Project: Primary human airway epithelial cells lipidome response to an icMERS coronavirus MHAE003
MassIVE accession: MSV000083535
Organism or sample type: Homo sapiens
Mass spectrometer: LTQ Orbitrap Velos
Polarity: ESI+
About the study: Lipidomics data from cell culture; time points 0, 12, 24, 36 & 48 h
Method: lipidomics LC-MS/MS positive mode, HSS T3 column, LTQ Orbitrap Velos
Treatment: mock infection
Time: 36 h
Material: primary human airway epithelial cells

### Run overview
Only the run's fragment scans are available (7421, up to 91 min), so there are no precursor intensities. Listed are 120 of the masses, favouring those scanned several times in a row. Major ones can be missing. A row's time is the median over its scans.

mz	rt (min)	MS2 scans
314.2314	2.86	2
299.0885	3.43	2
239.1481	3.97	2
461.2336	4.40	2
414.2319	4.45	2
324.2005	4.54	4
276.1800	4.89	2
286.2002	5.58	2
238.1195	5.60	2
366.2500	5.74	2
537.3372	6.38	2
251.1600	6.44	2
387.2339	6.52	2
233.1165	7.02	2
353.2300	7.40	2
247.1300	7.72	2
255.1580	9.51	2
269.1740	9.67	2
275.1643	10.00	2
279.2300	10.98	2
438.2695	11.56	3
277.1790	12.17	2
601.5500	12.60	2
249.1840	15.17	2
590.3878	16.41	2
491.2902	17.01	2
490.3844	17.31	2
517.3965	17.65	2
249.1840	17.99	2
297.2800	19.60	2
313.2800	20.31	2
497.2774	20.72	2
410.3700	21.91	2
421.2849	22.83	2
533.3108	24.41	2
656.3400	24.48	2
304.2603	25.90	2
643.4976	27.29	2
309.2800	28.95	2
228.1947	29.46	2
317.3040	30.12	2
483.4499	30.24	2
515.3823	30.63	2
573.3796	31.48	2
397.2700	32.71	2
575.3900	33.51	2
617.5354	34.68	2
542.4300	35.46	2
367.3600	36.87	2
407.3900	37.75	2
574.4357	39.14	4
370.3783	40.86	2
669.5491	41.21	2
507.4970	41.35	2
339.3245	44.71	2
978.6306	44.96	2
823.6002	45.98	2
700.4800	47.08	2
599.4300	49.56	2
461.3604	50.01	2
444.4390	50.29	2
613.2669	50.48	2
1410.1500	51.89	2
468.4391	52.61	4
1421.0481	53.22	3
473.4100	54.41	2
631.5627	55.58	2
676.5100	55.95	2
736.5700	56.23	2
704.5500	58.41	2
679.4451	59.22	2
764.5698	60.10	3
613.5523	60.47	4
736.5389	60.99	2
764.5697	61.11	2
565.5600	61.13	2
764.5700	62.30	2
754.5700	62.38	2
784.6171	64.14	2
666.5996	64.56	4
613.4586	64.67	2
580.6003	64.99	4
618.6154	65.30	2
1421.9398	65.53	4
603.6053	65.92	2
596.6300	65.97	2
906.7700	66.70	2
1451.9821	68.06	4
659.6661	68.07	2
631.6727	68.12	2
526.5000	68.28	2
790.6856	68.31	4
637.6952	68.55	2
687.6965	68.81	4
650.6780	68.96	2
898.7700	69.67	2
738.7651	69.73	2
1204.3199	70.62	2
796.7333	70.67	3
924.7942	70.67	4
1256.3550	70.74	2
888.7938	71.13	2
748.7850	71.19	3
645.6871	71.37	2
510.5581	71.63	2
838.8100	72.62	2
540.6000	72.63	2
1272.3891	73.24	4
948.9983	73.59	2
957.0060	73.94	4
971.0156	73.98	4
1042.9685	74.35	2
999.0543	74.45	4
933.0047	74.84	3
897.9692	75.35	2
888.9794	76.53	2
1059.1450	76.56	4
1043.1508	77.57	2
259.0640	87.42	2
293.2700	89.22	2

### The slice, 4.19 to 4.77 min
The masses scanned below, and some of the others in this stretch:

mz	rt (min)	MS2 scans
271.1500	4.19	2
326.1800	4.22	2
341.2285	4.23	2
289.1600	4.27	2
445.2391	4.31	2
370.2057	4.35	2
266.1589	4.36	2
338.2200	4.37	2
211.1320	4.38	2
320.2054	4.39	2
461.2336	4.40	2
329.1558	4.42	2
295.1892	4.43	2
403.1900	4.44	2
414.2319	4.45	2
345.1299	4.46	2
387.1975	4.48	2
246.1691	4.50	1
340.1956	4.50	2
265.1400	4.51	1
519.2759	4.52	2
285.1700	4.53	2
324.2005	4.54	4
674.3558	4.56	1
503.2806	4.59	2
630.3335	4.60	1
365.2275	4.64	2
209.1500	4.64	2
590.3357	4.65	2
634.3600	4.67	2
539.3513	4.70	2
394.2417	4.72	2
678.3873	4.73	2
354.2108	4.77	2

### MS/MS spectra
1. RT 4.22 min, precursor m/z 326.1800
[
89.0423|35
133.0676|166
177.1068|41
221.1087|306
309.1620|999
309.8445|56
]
Composition C13H28NO8+; not identified further. A better scan would help confirm this. Much of the strong signal is not assigned to this ion.

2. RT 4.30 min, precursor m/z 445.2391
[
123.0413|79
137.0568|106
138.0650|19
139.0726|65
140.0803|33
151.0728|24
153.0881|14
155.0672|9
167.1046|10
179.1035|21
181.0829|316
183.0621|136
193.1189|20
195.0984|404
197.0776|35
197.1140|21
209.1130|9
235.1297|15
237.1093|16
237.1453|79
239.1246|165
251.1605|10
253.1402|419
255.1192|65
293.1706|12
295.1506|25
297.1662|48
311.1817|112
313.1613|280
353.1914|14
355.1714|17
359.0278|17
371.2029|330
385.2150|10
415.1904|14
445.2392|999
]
Ion formula probably C20H38NaO9+. Estimated probability 0.69.
Peak assignments:
m/z 123.0413 C5H8NaO2+
m/z 137.0568 C6H10NaO2+
m/z 139.0726 C6H12NaO2+
m/z 151.0728 C7H12NaO2+
m/z 179.1035 C9H16NaO2+
m/z 181.0829 C8H14NaO3+
m/z 183.0621 C7H12NaO4+
m/z 193.1189 C10H18NaO2+
m/z 195.0984 C9H16NaO3+
m/z 197.0776 C8H14NaO4+
m/z 197.1140 C9H18NaO3+
m/z 237.1453 C12H22NaO3+
m/z 239.1246 C11H20NaO4+
m/z 253.1402 C12H22NaO4+
m/z 255.1192 C11H20NaO5+
m/z 295.1506 C14H24NaO5+
m/z 297.1662 C14H26NaO5+
m/z 311.1817 C15H28NaO5+
m/z 313.1613 C14H26NaO6+
m/z 355.1714 C16H28NaO7+ (loss of C4H10O2)
m/z 445.2392 C20H38NaO9+ (precursor)

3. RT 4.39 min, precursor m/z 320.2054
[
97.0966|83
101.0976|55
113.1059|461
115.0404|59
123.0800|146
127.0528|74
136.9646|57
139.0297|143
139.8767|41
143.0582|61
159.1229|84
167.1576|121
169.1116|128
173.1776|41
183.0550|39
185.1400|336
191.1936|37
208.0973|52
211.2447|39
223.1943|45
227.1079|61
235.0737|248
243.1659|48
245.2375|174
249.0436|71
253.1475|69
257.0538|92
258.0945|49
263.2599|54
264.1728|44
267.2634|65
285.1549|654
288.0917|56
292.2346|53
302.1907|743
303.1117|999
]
Composition C15H30NO6+; not identified further. A better scan would help confirm this.

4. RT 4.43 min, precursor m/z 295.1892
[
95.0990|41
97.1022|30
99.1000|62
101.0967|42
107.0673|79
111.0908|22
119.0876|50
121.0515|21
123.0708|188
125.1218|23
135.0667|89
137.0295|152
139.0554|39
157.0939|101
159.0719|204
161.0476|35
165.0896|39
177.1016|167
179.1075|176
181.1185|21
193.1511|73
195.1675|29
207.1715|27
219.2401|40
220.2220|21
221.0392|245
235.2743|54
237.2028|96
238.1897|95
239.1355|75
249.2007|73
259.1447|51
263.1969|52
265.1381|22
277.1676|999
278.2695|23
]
Composition C17H27O4+; not identified further. A better scan would help confirm this. Much of the strong signal is not assigned to this ion.

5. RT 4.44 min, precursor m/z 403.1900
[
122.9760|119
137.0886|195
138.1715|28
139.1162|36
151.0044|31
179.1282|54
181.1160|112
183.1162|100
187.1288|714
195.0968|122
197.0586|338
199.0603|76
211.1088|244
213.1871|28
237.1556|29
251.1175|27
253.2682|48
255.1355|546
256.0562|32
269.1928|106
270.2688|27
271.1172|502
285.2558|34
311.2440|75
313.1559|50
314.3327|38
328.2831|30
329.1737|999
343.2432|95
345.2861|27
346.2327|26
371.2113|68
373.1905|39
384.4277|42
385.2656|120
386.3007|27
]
Ion formula probably C17H32NaO9+. A better scan would help confirm this. Much of the strong signal is not assigned to this ion.

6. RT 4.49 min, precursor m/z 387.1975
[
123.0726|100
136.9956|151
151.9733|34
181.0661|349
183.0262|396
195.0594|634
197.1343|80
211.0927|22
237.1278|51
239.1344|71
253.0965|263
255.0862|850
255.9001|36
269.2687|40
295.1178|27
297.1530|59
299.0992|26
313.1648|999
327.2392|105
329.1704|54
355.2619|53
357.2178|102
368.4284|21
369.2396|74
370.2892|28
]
Ion formula probably C17H32NaO8+. A better scan would help confirm this.

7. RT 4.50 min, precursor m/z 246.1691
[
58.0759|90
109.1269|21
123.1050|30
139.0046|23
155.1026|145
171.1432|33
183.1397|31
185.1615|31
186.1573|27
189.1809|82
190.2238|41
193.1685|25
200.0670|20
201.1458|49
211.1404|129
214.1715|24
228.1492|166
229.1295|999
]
Ion formula probably C12H24NO4+.

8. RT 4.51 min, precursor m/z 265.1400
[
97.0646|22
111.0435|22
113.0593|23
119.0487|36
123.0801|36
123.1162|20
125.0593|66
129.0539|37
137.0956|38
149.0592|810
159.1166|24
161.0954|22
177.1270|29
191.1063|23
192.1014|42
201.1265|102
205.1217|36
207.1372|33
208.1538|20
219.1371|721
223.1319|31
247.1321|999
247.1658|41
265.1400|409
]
Ion formula probably C15H21O4+. A better scan would help confirm this. Estimated probability 0.65.
Peak assignments:
m/z 125.0593 C7H9O2+
m/z 149.0592 C9H9O2+
m/z 201.1265 C14H17O+ (loss of CH2O2 + H2O)
m/z 219.1371 C14H19O2+ (loss of CH2O2)
m/z 247.1321 C15H19O3+ (loss of H2O)
m/z 265.1400 C15H21O4+ (precursor)

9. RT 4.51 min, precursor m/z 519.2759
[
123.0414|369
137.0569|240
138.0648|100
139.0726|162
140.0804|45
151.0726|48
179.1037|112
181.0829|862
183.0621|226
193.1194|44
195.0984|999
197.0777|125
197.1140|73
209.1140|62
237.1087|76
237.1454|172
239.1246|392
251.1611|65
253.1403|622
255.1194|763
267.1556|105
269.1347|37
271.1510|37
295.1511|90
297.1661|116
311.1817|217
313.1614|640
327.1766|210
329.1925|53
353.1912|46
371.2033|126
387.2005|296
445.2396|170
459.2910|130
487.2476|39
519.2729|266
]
Candidate ion formulas, none certain: C23H44NaO11+ 0.14.

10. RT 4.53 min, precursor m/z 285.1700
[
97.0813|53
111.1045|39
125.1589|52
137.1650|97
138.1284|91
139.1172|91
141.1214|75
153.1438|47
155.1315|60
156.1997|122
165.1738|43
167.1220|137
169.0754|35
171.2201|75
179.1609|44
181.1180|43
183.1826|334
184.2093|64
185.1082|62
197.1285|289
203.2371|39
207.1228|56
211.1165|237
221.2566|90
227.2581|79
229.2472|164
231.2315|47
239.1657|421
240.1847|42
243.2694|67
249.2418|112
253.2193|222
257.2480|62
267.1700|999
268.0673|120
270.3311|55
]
Neutral losses: CH2O2 to 239.1657. By mass alone: 138.1284 C9H16N+.

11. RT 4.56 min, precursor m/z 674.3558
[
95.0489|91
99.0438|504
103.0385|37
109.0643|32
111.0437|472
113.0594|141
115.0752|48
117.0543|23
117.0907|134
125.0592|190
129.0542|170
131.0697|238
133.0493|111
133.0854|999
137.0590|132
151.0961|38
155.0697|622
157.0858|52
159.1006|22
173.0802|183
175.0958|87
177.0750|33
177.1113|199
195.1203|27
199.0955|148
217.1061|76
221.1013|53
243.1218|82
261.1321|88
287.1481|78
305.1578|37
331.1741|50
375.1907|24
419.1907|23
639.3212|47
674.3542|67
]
Likely formula C29H52O16 ([M+NH4]+, ion C29H56NO16+). Estimated probability 0.86.
Peak assignments:
m/z 95.0489 C6H7O+
m/z 99.0438 C5H7O2+
m/z 111.0437 C6H7O2+
m/z 113.0594 C6H9O2+
m/z 115.0752 C6H11O2+
m/z 117.0907 C6H13O2+
m/z 125.0592 C7H9O2+
m/z 129.0542 C6H9O3+
m/z 131.0697 C6H11O3+
m/z 133.0493 C5H9O4+
m/z 133.0854 C6H13O3+
m/z 137.0590 C8H9O2+
m/z 155.0697 C8H11O3+
m/z 157.0858 C8H13O3+
m/z 173.0802 C8H13O4+
m/z 175.0958 C8H15O4+
m/z 177.1113 C8H17O4+
m/z 199.0955 C10H15O4+
m/z 217.1061 C10H17O5+
m/z 221.1013 C9H17O6+
m/z 243.1218 C12H19O5+
m/z 261.1321 C12H21O6+
m/z 287.1481 C14H23O6+
m/z 331.1741 C16H27O7+
m/z 639.3212 C29H51O15+ (loss of H2O + NH3)
m/z 674.3542 C29H56NO16+ (precursor)

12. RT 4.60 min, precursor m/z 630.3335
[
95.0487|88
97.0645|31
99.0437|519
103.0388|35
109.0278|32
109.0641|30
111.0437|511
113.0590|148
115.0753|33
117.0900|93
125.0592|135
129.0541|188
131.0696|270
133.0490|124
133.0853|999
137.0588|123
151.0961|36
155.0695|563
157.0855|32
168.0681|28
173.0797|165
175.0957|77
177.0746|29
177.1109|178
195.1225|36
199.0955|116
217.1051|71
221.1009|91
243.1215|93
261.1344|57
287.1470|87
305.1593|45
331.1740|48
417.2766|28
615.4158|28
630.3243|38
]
Candidate ion formulas, none certain: C27H52NO15+ 0.18.

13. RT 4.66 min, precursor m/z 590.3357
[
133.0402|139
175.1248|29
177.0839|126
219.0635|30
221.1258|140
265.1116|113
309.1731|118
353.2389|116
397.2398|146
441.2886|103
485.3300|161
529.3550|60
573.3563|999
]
Composition C25H52NO14+; not identified further. A better scan would help confirm this. Much of the strong signal is not assigned to this ion.

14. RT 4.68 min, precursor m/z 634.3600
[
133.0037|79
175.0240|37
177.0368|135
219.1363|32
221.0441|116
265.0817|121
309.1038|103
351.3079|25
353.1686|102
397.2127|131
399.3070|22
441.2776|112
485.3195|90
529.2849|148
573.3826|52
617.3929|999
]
Composition C27H56NO15+; not identified further. A better scan would help confirm this. Much of the strong signal is not assigned to this ion.

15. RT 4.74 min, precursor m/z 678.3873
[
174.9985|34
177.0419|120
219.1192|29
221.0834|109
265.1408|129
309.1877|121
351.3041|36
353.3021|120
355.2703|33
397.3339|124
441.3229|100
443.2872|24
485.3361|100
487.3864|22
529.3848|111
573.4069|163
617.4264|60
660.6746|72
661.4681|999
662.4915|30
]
Composition C29H60NO16+; not identified further. A better scan would help confirm this. Much of the strong signal is not assigned to this ion.

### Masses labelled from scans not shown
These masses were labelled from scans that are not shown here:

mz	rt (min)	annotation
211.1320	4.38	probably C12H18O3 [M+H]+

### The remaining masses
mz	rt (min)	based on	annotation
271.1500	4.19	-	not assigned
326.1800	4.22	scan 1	probably C13H28NO8+ (the spectrum may be mixed)
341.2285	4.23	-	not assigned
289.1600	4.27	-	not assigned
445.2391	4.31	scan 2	tentatively C20H38NaO9+
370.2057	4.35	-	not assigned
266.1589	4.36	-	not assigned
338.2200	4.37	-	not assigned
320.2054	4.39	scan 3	probably C15H30NO6+
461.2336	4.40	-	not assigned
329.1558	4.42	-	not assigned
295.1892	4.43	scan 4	probably C17H27O4+ (the spectrum may be mixed)
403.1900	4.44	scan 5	tentatively C17H32NaO9+ (the spectrum may be mixed)
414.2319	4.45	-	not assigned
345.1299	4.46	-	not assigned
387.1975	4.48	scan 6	tentatively C17H32NaO8+
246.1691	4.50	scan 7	tentatively C12H24NO4+
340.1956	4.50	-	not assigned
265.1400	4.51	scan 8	tentatively C15H21O4+
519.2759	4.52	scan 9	not assigned
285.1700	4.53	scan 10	not assigned
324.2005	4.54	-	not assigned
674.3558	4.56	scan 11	probably C29H52O16 [M+NH4]+
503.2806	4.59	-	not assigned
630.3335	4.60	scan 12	not assigned
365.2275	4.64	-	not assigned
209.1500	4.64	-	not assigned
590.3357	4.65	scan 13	probably C25H52NO14+ (the spectrum may be mixed)
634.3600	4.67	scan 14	probably C27H56NO15+ (the spectrum may be mixed)
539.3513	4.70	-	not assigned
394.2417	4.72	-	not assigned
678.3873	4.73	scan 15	probably C29H60NO16+ (the spectrum may be mixed)
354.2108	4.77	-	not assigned